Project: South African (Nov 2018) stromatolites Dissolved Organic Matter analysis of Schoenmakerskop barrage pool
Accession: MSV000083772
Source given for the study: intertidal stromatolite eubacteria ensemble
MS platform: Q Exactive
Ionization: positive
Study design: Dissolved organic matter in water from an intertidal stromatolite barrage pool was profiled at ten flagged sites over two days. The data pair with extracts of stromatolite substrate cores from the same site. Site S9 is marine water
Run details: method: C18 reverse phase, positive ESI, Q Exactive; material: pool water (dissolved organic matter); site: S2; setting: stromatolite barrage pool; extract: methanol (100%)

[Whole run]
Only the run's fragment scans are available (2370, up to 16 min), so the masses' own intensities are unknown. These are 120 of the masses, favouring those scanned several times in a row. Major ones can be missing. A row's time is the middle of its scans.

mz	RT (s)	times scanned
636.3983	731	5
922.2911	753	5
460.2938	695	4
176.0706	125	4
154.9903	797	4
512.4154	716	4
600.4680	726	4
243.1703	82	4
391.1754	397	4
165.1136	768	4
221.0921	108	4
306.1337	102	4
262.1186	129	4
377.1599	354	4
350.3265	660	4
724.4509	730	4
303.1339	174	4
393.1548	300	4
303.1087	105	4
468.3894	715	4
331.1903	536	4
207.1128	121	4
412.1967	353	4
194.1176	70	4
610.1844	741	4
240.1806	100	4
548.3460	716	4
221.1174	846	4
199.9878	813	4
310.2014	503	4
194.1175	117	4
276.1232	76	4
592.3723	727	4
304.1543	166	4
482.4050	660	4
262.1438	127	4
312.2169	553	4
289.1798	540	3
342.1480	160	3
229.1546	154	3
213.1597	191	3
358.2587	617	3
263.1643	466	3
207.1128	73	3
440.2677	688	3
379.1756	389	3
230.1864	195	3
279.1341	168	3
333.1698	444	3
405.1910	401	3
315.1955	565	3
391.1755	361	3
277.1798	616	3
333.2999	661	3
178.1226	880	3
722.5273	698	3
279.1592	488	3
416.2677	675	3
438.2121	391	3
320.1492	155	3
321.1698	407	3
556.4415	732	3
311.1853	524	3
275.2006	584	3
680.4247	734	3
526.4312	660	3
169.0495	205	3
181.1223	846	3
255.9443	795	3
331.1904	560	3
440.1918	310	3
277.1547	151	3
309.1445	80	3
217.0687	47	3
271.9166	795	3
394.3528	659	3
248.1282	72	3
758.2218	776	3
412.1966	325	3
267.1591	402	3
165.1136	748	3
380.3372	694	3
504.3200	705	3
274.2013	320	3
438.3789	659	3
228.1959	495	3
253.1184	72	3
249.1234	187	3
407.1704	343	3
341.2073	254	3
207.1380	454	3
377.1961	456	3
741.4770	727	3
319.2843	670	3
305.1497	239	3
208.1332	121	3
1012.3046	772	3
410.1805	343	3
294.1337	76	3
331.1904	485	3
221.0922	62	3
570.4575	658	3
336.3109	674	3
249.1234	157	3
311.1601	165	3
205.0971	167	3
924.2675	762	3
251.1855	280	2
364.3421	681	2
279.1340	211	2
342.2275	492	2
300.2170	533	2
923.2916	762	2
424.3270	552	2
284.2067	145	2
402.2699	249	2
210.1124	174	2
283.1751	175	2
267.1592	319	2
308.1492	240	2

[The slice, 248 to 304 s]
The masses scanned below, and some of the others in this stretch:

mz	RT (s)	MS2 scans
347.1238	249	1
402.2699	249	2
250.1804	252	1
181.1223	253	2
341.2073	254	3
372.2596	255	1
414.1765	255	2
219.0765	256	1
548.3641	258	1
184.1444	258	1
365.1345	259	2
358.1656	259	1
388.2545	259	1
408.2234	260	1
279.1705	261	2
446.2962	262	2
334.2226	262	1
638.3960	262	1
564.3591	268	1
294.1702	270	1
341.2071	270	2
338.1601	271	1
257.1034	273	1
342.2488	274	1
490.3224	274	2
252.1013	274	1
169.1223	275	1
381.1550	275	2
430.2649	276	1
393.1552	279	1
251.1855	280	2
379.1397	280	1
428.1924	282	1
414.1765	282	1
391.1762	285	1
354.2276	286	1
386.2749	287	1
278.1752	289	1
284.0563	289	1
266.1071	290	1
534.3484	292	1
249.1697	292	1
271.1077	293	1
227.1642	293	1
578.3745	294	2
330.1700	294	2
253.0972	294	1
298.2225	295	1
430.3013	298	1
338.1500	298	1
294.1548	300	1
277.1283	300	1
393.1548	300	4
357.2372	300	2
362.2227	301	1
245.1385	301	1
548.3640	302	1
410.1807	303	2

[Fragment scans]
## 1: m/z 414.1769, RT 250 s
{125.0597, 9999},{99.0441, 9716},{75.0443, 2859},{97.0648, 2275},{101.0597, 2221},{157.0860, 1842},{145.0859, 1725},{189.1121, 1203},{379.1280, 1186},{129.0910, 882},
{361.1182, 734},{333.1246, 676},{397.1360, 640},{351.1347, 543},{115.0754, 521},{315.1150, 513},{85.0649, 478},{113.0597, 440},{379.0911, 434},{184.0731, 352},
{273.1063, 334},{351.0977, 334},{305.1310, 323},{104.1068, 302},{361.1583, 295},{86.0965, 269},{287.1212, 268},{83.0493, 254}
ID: C19H28NO9+; most likely C19H24O9 as [M+NH4]+. No structure assigned. This scan alone may not settle the call. Estimated probability 0.73.
Peak assignments: m/z 75.0443 C3H7O2+; m/z 85.0649 C5H9O+; m/z 97.0648 C6H9O+; m/z 99.0441 C5H7O2+; m/z 101.0597 C5H9O2+; m/z 113.0597 C6H9O2+; m/z 115.0754 C6H11O2+; m/z 125.0597 C7H9O2+; m/z 129.0910 C7H13O2+; m/z 145.0859 C7H13O3+; m/z 157.0860 C8H13O3+; m/z 189.1121 C9H17O4+

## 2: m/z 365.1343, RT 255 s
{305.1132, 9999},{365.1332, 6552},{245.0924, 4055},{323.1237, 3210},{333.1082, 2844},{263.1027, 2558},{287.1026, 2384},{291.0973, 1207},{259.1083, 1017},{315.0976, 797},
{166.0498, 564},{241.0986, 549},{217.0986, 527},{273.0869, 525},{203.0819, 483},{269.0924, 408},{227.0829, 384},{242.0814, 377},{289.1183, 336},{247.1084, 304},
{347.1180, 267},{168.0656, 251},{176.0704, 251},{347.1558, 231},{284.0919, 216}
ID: C17H21N2O7+; most likely C17H20N2O7 as [M+H]+. No structure assigned. Estimated probability 0.86.
Peak assignments: m/z 166.0498 C8H8NO3+; m/z 203.0819 C11H11N2O2+; m/z 245.0924 C13H13N2O3+; m/z 259.1083 C14H15N2O3+; m/z 263.1027 C13H15N2O4+; m/z 269.0924 C15H13N2O3+; m/z 273.0869 C14H13N2O4+ loss of C3H8O3; m/z 287.1026 C15H15N2O4+ loss of C2H6O3; m/z 291.0973 C14H15N2O5+ loss of C3H6O2; m/z 305.1132 C15H17N2O5+ loss of C2H4O2; m/z 315.0976 C16H15N2O5+; m/z 323.1237 C15H19N2O6+ loss of C2H2O; m/z 333.1082 C16H17N2O6+ loss of CH4O; m/z 365.1332 C17H21N2O7+ (precursor)

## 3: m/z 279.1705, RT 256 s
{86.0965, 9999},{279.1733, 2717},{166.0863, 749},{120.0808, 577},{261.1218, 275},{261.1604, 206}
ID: Tentatively H-Leu-Phe-OH, CC(C)CC(N)C(=O)NC(Cc1ccccc1)C(=O)O or a related isomer (C15H22N2O3, [M+H]+). Estimated probability 0.59. Likely class: Carboxylic acids and derivatives.
Peak assignments: m/z 86.0965 C5H12N+; m/z 120.0808 C8H10N+; m/z 166.0863 C9H12NO2+; m/z 279.1733 C15H23N2O3+ (precursor)
Structure candidates for C15H22N2O3 [M+H]+, most likely first: 0.27 H-Leu-Phe-OH, CC(C)CC(N)C(=O)NC(Cc1ccccc1)C(=O)O; 0.07 H-Ile-Phe, CCC(C)C(N)C(=O)NC(Cc1ccccc1)C(=O)O; 0.66 none of these

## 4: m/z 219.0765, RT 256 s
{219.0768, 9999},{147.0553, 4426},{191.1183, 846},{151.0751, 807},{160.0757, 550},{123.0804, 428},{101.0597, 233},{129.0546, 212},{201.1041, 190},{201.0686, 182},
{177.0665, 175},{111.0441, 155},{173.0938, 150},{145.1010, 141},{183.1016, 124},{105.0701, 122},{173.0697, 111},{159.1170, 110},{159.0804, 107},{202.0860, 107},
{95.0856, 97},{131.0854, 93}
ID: C11H11N2O3+; most likely C11H10N2O3 as [M+H]+. No structure assigned. Estimated probability 0.82.
Peak assignments: m/z 123.0804 C8H11O+ loss of C3N2O2; m/z 147.0553 C8H7N2O+ loss of C3H4O2; m/z 151.0751 C9H11O2+ loss of C2N2O; m/z 160.0757 C10H10NO+ loss of CHNO2; m/z 219.0768 C11H11N2O3+ (precursor)
Structure candidates for C11H10N2O3 [M+H]+, most likely first: 0.10 O=C(O)CCn1cnc2ccccc2c1=O; 0.90 none of these

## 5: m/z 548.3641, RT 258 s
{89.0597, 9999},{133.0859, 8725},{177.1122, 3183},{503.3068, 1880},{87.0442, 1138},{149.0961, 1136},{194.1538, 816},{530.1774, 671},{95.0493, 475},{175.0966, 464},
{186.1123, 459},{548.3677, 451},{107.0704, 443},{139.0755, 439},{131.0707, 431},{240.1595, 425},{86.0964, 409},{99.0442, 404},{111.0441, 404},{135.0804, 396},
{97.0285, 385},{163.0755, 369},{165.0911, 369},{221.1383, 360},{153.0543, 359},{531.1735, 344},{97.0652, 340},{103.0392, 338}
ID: C24H54NO12+; most likely C24H50O12 as [M+NH4]+. No structure assigned. Estimated probability 0.90. Likely class: Organooxygen compounds.
Peak assignments: m/z 87.0442 C4H7O2+; m/z 89.0597 C4H9O2+; m/z 95.0493 C6H7O+; m/z 99.0442 C5H7O2+; m/z 107.0704 C4H11O3+; m/z 111.0441 C6H7O2+; m/z 131.0707 C6H11O3+; m/z 133.0859 C6H13O3+; m/z 139.0755 C8H11O2+; m/z 149.0961 C10H13O+; m/z 175.0966 C8H15O4+; m/z 177.1122 C8H17O4+; m/z 186.1123 C9H16NO3+; m/z 194.1538 C12H20NO+; m/z 240.1595 C13H22NO3+; m/z 503.3068 C22H47O12+ loss of C2H7N; m/z 548.3677 C24H54NO12+ (precursor)
Structure candidates for C24H50O12 [M+NH4]+, most likely first: 0.13 CCOCCOCCOCCOCCOCCOCCOCCOCCOCCOCCOCCO (in silico); 0.87 none of these

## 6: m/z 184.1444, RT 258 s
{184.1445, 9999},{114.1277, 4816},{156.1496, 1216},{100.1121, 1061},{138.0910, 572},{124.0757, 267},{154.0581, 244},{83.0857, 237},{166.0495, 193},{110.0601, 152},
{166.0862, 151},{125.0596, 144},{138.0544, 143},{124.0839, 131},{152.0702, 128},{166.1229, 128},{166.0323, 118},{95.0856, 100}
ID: C9H18N3O+; most likely C9H17N3O as [M+H]+. No structure assigned. Estimated probability 0.91.
Peak assignments: m/z 83.0857 C6H11+; m/z 100.1121 C6H14N+ loss of C3H4N2O; m/z 114.1277 C7H16N+ loss of C2H2N2O; m/z 124.0757 C7H10NO+ loss of C2H8N2; m/z 138.0910 C8H12NO+ loss of CH6N2; m/z 156.1496 C8H18N3+ loss of CO; m/z 184.1445 C9H18N3O+ (precursor)
Structure candidates for C9H17N3O [M+H]+, most likely first: 0.14 2-amino-4-hexyl-1,4-dihydroimidazol-5-one, CCCCCCC1N=C(N)NC1=O; 0.09 CCCCCC1C(=O)N=C(N)N1C (in silico); 0.77 none of these

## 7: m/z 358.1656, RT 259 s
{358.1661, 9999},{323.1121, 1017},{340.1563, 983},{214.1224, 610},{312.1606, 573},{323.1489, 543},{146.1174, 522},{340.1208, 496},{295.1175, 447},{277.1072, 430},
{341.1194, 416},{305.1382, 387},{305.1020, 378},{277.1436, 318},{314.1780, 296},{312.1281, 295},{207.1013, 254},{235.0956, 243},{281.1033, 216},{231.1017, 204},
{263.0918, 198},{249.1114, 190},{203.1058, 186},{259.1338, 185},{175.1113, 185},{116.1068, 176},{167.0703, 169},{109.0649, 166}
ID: Composition C20H24NO5+; not identified further.

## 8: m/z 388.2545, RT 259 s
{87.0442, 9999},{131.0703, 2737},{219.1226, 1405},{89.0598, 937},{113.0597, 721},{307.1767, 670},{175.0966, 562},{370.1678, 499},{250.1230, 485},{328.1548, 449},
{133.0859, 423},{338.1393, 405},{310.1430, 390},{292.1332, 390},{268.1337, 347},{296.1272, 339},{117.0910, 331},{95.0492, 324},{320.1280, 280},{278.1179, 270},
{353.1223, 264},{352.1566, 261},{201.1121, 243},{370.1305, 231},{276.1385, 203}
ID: [M+NH4]+ of C16H34O9; best candidate, uncertain: Octaethylene glycol, OCCOCCOCCOCCOCCOCCOCCOCCO. Estimated probability 0.64. Likely class: Organooxygen compounds.
Peak assignments: m/z 87.0442 C4H7O2+; m/z 89.0598 C4H9O2+; m/z 113.0597 C6H9O2+; m/z 131.0703 C6H11O3+; m/z 133.0859 C6H13O3+; m/z 175.0966 C8H15O4+
Structure candidates for C16H34O9 [M+NH4]+, most likely first: 0.64 Octaethylene glycol, OCCOCCOCCOCCOCCOCCOCCOCCO; 0.36 none of these

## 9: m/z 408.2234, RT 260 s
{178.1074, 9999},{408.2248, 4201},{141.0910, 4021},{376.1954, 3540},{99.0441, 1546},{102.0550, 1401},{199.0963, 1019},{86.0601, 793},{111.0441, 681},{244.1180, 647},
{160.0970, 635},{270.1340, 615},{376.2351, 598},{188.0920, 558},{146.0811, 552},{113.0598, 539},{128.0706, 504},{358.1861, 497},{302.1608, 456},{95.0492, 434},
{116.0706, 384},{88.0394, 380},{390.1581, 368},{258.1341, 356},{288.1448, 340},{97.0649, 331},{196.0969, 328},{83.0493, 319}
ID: Ion formula probably C18H34NO9+. Estimated probability 0.59.
Peak assignments: m/z 86.0601 C4H8NO+; m/z 95.0492 C6H7O+; m/z 99.0441 C5H7O2+; m/z 102.0550 C4H8NO2+; m/z 111.0441 C6H7O2+; m/z 113.0598 C6H9O2+; m/z 128.0706 C6H10NO2+; m/z 141.0910 C8H13O2+; m/z 146.0811 C6H12NO3+; m/z 160.0970 C7H14NO3+; m/z 178.1074 C7H16NO4+; m/z 188.0920 C8H14NO4+; m/z 199.0963 C10H15O4+; m/z 244.1180 C11H18NO5+; m/z 358.1861 C17H28NO7+; m/z 376.1954 C17H30NO8+ loss of CH4O; m/z 408.2248 C18H34NO9+ (precursor)

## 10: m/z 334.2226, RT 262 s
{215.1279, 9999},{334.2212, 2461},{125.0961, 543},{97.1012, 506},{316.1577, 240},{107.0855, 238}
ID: Level 4: C16H32NO6+.
Peak assignments: m/z 97.1012 C7H13+; m/z 125.0961 C8H13O+; m/z 215.1279 C11H19O4+; m/z 334.2212 C16H32NO6+ (precursor)

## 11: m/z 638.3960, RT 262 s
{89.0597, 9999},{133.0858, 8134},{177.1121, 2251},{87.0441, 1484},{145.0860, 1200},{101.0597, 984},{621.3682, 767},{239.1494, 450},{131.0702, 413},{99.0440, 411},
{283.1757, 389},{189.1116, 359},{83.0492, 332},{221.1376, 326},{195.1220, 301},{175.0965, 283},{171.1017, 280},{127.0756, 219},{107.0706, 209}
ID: C27H60NO15+; most likely C27H56O15 as [M+NH4]+. No structure assigned. Estimated probability 0.96. Likely class: Glycerolipids.
Peak assignments: m/z 87.0441 C4H7O2+; m/z 89.0597 C4H9O2+; m/z 99.0440 C5H7O2+; m/z 101.0597 C5H9O2+; m/z 131.0702 C6H11O3+; m/z 133.0858 C6H13O3+; m/z 145.0860 C7H13O3+; m/z 177.1121 C8H17O4+; m/z 239.1494 C10H23O6+; m/z 621.3682 C27H57O15+ loss of NH3
Structure candidates for C27H56O15 [M+NH4]+, most likely first: 0.11 OCCOCCOCCOCCOCCOCCOCCOCCOCCOCCOCCOCOCCOCCO; 0.10 OCCOCCOCCOCCOCCOCCOCC(O)COCCOCCOCCOCCOCCOCCO (in silico); 0.79 none of these

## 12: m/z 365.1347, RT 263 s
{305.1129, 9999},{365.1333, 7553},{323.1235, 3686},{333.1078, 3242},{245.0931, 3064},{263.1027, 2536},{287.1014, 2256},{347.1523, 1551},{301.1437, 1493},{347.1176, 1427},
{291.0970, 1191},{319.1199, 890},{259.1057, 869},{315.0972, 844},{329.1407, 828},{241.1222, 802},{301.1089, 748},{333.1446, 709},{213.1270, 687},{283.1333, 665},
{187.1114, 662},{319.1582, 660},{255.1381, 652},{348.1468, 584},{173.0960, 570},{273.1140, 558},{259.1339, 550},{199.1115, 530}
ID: C17H21N2O7+; most likely C17H20N2O7 as [M+H]+. No structure assigned. Estimated probability 0.75.
Peak assignments: m/z 173.0960 C12H13O+; m/z 187.1114 C13H15O+; m/z 199.1115 C14H15O+; m/z 213.1270 C15H17O+; m/z 241.1222 C16H17O2+; m/z 263.1027 C13H15N2O4+; m/z 291.0970 C14H15N2O5+ loss of C3H6O2; m/z 305.1129 C15H17N2O5+ loss of C2H4O2; m/z 315.0972 C16H15N2O5+; m/z 323.1235 C15H19N2O6+ loss of C2H2O; m/z 333.1078 C16H17N2O6+ loss of CH4O; m/z 365.1333 C17H21N2O7+ (precursor)

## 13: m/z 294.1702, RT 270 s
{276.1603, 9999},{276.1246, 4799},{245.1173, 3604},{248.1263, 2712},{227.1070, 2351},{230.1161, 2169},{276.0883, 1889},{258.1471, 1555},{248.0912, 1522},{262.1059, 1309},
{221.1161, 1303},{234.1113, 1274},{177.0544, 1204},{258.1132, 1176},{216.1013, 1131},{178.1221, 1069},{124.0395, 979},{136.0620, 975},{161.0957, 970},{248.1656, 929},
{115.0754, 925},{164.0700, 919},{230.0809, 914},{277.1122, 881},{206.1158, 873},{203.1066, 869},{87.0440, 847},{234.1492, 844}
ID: Losses from the precursor: H2O to 276.1603. Low-mass fragments fit 161.0957 C11H13O+, 136.0620 C5H6N5+, 124.0395 C6H6NO2+, 115.0754 C6H11O2+, 87.0440 C4H7O2+.

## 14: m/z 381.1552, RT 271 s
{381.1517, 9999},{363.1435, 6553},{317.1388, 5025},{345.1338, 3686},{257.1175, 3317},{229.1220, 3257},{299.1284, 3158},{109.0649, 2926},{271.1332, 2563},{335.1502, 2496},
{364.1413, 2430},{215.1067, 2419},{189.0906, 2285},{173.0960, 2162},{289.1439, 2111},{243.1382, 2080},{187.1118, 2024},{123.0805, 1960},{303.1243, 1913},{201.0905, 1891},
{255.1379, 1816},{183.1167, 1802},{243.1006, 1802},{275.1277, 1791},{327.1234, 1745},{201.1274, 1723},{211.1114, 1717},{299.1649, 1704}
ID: Losses from the precursor: H2O to 363.1435, 2 H2O to 345.1338, CH2O2 to 335.1502, CH2O2 + H2O to 317.1388. Tentative formulas, best first: C19H25O8+, score 0.79. Top candidate: [M+H]+ of C19H24O8. Assuming C19H25O8+: assigned product ions: 363.1435 C19H23O7+, 345.1338 C19H21O6+, 327.1234 C19H19O5+, 317.1388 C18H21O5+, 299.1284 C18H19O4+, 289.1439 C17H21O4+, 275.1277 C16H19O4+, 271.1332 C17H19O3+, 257.1175 C16H17O3+, 255.1379 C17H19O2+, 243.1382 C16H19O2+, 243.1006 C15H15O3+, 229.1220 C15H17O2+, 215.1067 C14H15O2+, 211.1114 C15H15O+, 201.1274 C14H17O+, 201.0905 C13H13O2+, 189.0906 C12H13O2+, 187.1118 C13H15O+, 183.1167 C14H15+, 173.0960 C12H13O+, 123.0805 C8H11O+, 109.0649 C7H9O+.

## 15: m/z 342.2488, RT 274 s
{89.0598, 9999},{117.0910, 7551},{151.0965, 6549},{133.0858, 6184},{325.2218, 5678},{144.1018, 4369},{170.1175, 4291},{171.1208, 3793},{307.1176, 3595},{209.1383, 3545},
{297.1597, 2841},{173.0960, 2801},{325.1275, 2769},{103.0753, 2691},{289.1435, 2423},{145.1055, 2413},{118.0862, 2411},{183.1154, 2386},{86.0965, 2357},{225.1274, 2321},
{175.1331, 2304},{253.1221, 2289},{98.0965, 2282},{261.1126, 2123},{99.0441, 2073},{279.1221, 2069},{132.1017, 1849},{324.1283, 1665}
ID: Composition C15H36NO7+; not identified further. Estimated probability 0.97.
Peak assignments: m/z 89.0598 C4H9O2+; m/z 99.0441 C5H7O2+; m/z 103.0753 C5H11O2+; m/z 117.0910 C6H13O2+; m/z 133.0858 C6H13O3+; m/z 151.0965 C6H15O4+; m/z 170.1175 C9H16NO2+; m/z 173.0960 C12H13O+; m/z 175.1331 C9H19O3+; m/z 209.1383 C9H21O5+; m/z 325.2218 C15H33O7+ loss of NH3

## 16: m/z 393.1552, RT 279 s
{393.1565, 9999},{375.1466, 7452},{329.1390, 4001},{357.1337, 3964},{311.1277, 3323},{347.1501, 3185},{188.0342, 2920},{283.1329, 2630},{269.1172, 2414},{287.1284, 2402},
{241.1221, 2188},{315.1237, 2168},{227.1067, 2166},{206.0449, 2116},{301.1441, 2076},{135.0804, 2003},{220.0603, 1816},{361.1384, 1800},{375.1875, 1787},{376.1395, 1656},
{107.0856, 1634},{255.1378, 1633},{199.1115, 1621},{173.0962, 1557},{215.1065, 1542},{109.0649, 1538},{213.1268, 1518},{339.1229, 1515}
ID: C20H25O8+; most likely C20H24O8 as [M+H]+. No structure assigned. Estimated probability 0.85.
Peak assignments: m/z 107.0856 C8H11+; m/z 109.0649 C7H9O+; m/z 135.0804 C9H11O+; m/z 173.0962 C12H13O+; m/z 199.1115 C14H15O+; m/z 213.1268 C15H17O+; m/z 215.1065 C14H15O2+; m/z 227.1067 C15H15O2+; m/z 241.1221 C16H17O2+; m/z 255.1378 C17H19O2+; m/z 269.1172 C17H17O3+; m/z 283.1329 C18H19O3+; m/z 287.1284 C17H19O4+; m/z 301.1441 C18H21O4+ loss of C2H4O4; m/z 311.1277 C19H19O4+; m/z 329.1390 C19H21O5+ loss of CH2O2 + H2O; m/z 339.1229 C20H19O5+ loss of 3 H2O; m/z 357.1337 C20H21O6+ loss of 2 H2O; m/z 393.1565 C20H25O8+ (precursor)

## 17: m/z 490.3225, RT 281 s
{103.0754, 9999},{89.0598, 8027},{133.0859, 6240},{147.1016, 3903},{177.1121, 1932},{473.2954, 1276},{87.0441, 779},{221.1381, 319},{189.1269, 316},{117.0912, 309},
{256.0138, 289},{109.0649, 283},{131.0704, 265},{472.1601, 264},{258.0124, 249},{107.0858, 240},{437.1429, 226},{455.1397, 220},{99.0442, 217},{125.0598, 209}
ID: Likely COCCOCCOCCOCCOCCOCCOCCOCCOCCOCCO (C21H44O11, [M+NH4]+). Estimated probability 0.75. Likely class: Organooxygen compounds.
Peak assignments: m/z 87.0441 C4H7O2+; m/z 89.0598 C4H9O2+; m/z 103.0754 C5H11O2+ (piece *CCOCCOC); m/z 133.0859 C6H13O3+; m/z 147.1016 C7H15O3+ (piece *CCOCCOCCOC); m/z 177.1121 C8H17O4+; m/z 473.2954 C21H45O11+ loss of NH3
Structure candidates for C21H44O11 [M+NH4]+, most likely first: 0.75 COCCOCCOCCOCCOCCOCCOCCOCCOCCOCCO; 0.25 none of these

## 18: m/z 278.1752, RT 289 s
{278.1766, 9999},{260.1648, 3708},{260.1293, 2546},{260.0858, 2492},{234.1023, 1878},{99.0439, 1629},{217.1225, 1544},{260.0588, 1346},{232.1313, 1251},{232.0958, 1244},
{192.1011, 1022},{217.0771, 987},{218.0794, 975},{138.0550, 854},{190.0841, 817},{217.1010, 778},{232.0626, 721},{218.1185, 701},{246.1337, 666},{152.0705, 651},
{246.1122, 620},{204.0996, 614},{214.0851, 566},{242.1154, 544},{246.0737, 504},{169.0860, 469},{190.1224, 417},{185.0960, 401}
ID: C16H24NO3+; most likely C16H23NO3 as [M+H]+. No structure assigned.

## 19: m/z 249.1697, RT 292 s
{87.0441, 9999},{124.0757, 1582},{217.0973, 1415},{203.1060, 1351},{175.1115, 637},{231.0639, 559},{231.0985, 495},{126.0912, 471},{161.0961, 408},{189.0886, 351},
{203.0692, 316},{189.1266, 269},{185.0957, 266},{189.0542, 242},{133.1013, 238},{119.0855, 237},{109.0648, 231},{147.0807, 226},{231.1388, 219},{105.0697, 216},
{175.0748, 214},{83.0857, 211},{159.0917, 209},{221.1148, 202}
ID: Ion formula probably C12H25O5+. This spectrum alone may not be enough to confirm it. Estimated probability 0.63.
Peak assignments: m/z 87.0441 C4H7O2+; m/z 161.0961 C11H13O+

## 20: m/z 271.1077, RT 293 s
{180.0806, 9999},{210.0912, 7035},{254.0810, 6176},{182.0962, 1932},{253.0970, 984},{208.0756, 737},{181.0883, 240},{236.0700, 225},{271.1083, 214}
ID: Neutral formula C15H14N2O3 ([M+H]+); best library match 10,11-Dihydro-10,11-dihydroxycarbamazepine, SMILES NC(=O)N1c2ccccc2C(O)C(O)c2ccccc21. Isomers are not excluded. Compound class: Organoheterocyclic compounds / Benzazepines.
Peak assignments: m/z 180.0806 C13H10N+ loss of C2H5NO3; m/z 182.0962 C13H12N+ loss of C2H3NO3; m/z 208.0756 C14H10NO+ loss of CH5NO2; m/z 210.0912 C14H12NO+ loss of CH3NO2; m/z 236.0700 C15H10NO2+ loss of H2O + NH3; m/z 253.0970 C15H13N2O2+ loss of H2O; m/z 254.0810 C15H12NO3+ loss of NH3; m/z 271.1083 C15H15N2O3+ (precursor)

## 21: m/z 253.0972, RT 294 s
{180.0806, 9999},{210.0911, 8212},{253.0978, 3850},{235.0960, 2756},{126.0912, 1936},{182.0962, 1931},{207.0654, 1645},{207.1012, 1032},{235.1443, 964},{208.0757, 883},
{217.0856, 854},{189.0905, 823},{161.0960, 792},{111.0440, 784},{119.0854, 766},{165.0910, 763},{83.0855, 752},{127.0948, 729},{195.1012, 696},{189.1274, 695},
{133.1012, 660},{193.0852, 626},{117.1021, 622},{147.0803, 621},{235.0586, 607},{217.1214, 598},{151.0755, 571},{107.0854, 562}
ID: Elutes with scan 20, and together they fit one molecule, C15H14N2O3, as [M+H]+ there and [M+H-H2O]+ here. That would make the ion C15H13N2O2+.
Peak assignments: m/z 111.0440 C6H7O2+; m/z 180.0806 C13H10N+ loss of C2H3NO2; m/z 182.0962 C13H12N+ loss of C2HNO2; m/z 208.0757 C14H10NO+ loss of CH3NO; m/z 210.0911 C14H12NO+ loss of HNCO; m/z 253.0978 C15H13N2O2+ (precursor)
Structure candidates for C15H12N2O2 [M+H]+, most likely first: 0.19 Oxcarbazepine, NC(=O)N1c2ccccc2CC(=O)c2ccccc21; 0.14 Carbamazepine-10,11-epoxide, NC(=O)N1c2ccccc2C2OC2c2ccccc21; 0.03 NC(=O)N1C2=CC3OC3C=C2C=Cc2ccccc21; 0.64 none of these

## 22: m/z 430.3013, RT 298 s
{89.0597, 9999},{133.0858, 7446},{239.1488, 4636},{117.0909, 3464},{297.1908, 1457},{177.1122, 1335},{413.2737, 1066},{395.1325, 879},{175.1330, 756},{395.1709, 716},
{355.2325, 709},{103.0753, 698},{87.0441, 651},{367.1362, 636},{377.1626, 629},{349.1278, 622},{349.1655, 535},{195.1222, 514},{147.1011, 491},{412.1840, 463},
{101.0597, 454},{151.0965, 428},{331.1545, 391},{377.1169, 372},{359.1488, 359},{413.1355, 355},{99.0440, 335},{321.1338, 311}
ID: C19H44NO9+; most likely C19H40O9 as [M+NH4]+. No structure assigned. Estimated probability 0.95.
Peak assignments: m/z 87.0441 C4H7O2+; m/z 89.0597 C4H9O2+; m/z 101.0597 C5H9O2+; m/z 103.0753 C5H11O2+; m/z 117.0909 C6H13O2+; m/z 133.0858 C6H13O3+; m/z 147.1011 C7H15O3+; m/z 151.0965 C6H15O4+; m/z 175.1330 C9H19O3+; m/z 177.1122 C8H17O4+; m/z 195.1222 C8H19O5+; m/z 239.1488 C10H23O6+; m/z 297.1908 C13H29O7+; m/z 355.2325 C16H35O8+ loss of C3H9NO; m/z 413.2737 C19H41O9+ loss of NH3

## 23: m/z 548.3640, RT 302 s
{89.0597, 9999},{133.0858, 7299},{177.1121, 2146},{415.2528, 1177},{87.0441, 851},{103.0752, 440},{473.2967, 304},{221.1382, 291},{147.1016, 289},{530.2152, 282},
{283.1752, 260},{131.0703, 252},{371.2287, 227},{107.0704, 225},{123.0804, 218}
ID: C24H54NO12+; most likely C24H50O12 as [M+NH4]+. No structure assigned. Estimated probability 0.92. Likely class: Organooxygen compounds.
Peak assignments: m/z 87.0441 C4H7O2+; m/z 89.0597 C4H9O2+; m/z 103.0752 C5H11O2+; m/z 133.0858 C6H13O3+; m/z 177.1121 C8H17O4+; m/z 415.2528 C18H39O10+
Structure candidates for C24H50O12 [M+NH4]+, most likely first: 0.13 CCOCCOCCOCCOCCOCCOCCOCCOCCOCCOCCOCCO (in silico); 0.87 none of these

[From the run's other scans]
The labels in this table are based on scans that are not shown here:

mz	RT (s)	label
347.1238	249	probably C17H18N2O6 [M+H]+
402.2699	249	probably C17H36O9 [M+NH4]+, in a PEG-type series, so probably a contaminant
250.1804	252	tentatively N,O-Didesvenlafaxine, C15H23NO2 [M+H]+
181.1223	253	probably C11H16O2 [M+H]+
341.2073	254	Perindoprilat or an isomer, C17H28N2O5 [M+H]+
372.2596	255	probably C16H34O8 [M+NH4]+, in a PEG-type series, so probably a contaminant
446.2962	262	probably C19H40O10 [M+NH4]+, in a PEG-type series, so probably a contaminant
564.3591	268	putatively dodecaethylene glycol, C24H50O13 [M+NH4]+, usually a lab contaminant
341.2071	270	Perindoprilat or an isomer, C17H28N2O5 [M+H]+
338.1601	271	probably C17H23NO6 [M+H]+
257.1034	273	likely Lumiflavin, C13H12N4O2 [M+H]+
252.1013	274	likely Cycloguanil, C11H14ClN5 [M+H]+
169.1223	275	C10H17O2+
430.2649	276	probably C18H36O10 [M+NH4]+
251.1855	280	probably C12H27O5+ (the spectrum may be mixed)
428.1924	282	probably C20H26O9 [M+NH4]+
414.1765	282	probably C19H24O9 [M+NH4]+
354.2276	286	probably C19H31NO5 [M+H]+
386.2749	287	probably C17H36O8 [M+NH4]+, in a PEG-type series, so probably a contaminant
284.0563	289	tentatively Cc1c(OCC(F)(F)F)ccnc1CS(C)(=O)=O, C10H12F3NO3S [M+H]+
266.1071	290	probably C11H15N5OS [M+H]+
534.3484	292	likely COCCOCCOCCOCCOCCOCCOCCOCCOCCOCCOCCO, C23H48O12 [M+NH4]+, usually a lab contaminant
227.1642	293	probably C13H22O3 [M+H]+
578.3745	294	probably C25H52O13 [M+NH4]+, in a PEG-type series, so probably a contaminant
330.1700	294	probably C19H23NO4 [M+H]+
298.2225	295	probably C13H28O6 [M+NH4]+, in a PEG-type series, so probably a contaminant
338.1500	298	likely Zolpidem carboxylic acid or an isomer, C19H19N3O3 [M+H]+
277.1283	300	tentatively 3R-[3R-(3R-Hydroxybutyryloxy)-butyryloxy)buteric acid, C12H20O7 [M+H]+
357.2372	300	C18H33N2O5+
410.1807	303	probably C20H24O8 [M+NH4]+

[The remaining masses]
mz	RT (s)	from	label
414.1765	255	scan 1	probably C19H24O9 [M+NH4]+
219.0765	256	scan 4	probably C11H10N2O3 [M+H]+
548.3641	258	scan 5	probably C24H50O12 [M+NH4]+, in a PEG-type series, so probably a contaminant
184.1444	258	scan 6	probably C9H17N3O [M+H]+
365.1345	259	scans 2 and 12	probably C17H20N2O7 [M+H]+
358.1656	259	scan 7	probably C20H24NO5+
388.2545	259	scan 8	tentatively Octaethylene glycol, C16H34O9 [M+NH4]+, usually a lab contaminant
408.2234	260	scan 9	tentatively C18H34NO9+
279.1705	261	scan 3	tentatively H-Leu-Phe-OH or an isomer, C15H22N2O3 [M+H]+
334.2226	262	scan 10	C16H32NO6+
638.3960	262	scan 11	probably C27H56O15 [M+NH4]+
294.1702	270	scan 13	unlabelled
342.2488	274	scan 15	C15H36NO7+, in a PEG-type series, so probably a contaminant
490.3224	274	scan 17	likely COCCOCCOCCOCCOCCOCCOCCOCCOCCOCCO, C21H44O11 [M+NH4]+, usually a lab contaminant
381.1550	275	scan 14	unlabelled
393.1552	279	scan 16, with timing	probably [M+H-H2O]+ of the molecule that gives 428.1924 (C20H26O9)
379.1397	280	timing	probably [M+H-H2O]+ of the molecule that gives 414.1765 (C19H24O9)
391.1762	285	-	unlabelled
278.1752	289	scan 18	probably C16H23NO3 [M+H]+
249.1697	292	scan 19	tentatively C12H25O5+
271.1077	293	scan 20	putatively 10,11-Dihydro-10,11-dihydroxycarbamazepine, C15H14N2O3 [M+H]+
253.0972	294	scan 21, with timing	probably [M+H-H2O]+ of the molecule that gives 271.1077 (putatively 10,11-Dihydro-10,11-dihydroxycarbamazepine)
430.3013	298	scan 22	probably C19H40O9 [M+NH4]+, in a PEG-type series, so probably a contaminant
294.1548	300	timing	probably [M+NH4]+ of the molecule that gives 277.1283 (C12H20O7)
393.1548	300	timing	probably [M+H]+ of the molecule that gives 410.1807 (C20H24O8)
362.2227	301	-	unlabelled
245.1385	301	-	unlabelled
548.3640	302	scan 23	probably C24H50O12 [M+NH4]+, in a PEG-type series, so probably a contaminant

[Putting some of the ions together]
- At 282 s, 2 masses probably come from one molecule, C20H26O9: 428.1924 [M+NH4]+ and 393.1552 [M+H-H2O]+.
- At 282 s, 2 masses probably come from one molecule, C19H24O9: 414.1765 [M+NH4]+ and 379.1397 [M+H-H2O]+.
- At 293 s, 2 masses probably come from one molecule, putatively 10,11-Dihydro-10,11-dihydroxycarbamazepine (C15H14N2O3): 271.1077 [M+H]+ and 253.0972 [M+H-H2O]+.
- At 300 s, 2 masses probably come from one molecule, tentatively 3R-[3R-(3R-Hydroxybutyryloxy)-butyryloxy)buteric acid (C12H20O7): 277.1283 [M+H]+ and 294.1548 [M+NH4]+.
- At 303 s, 2 masses probably come from one molecule, C20H24O8: 410.1807 [M+NH4]+ and 393.1548 [M+H]+.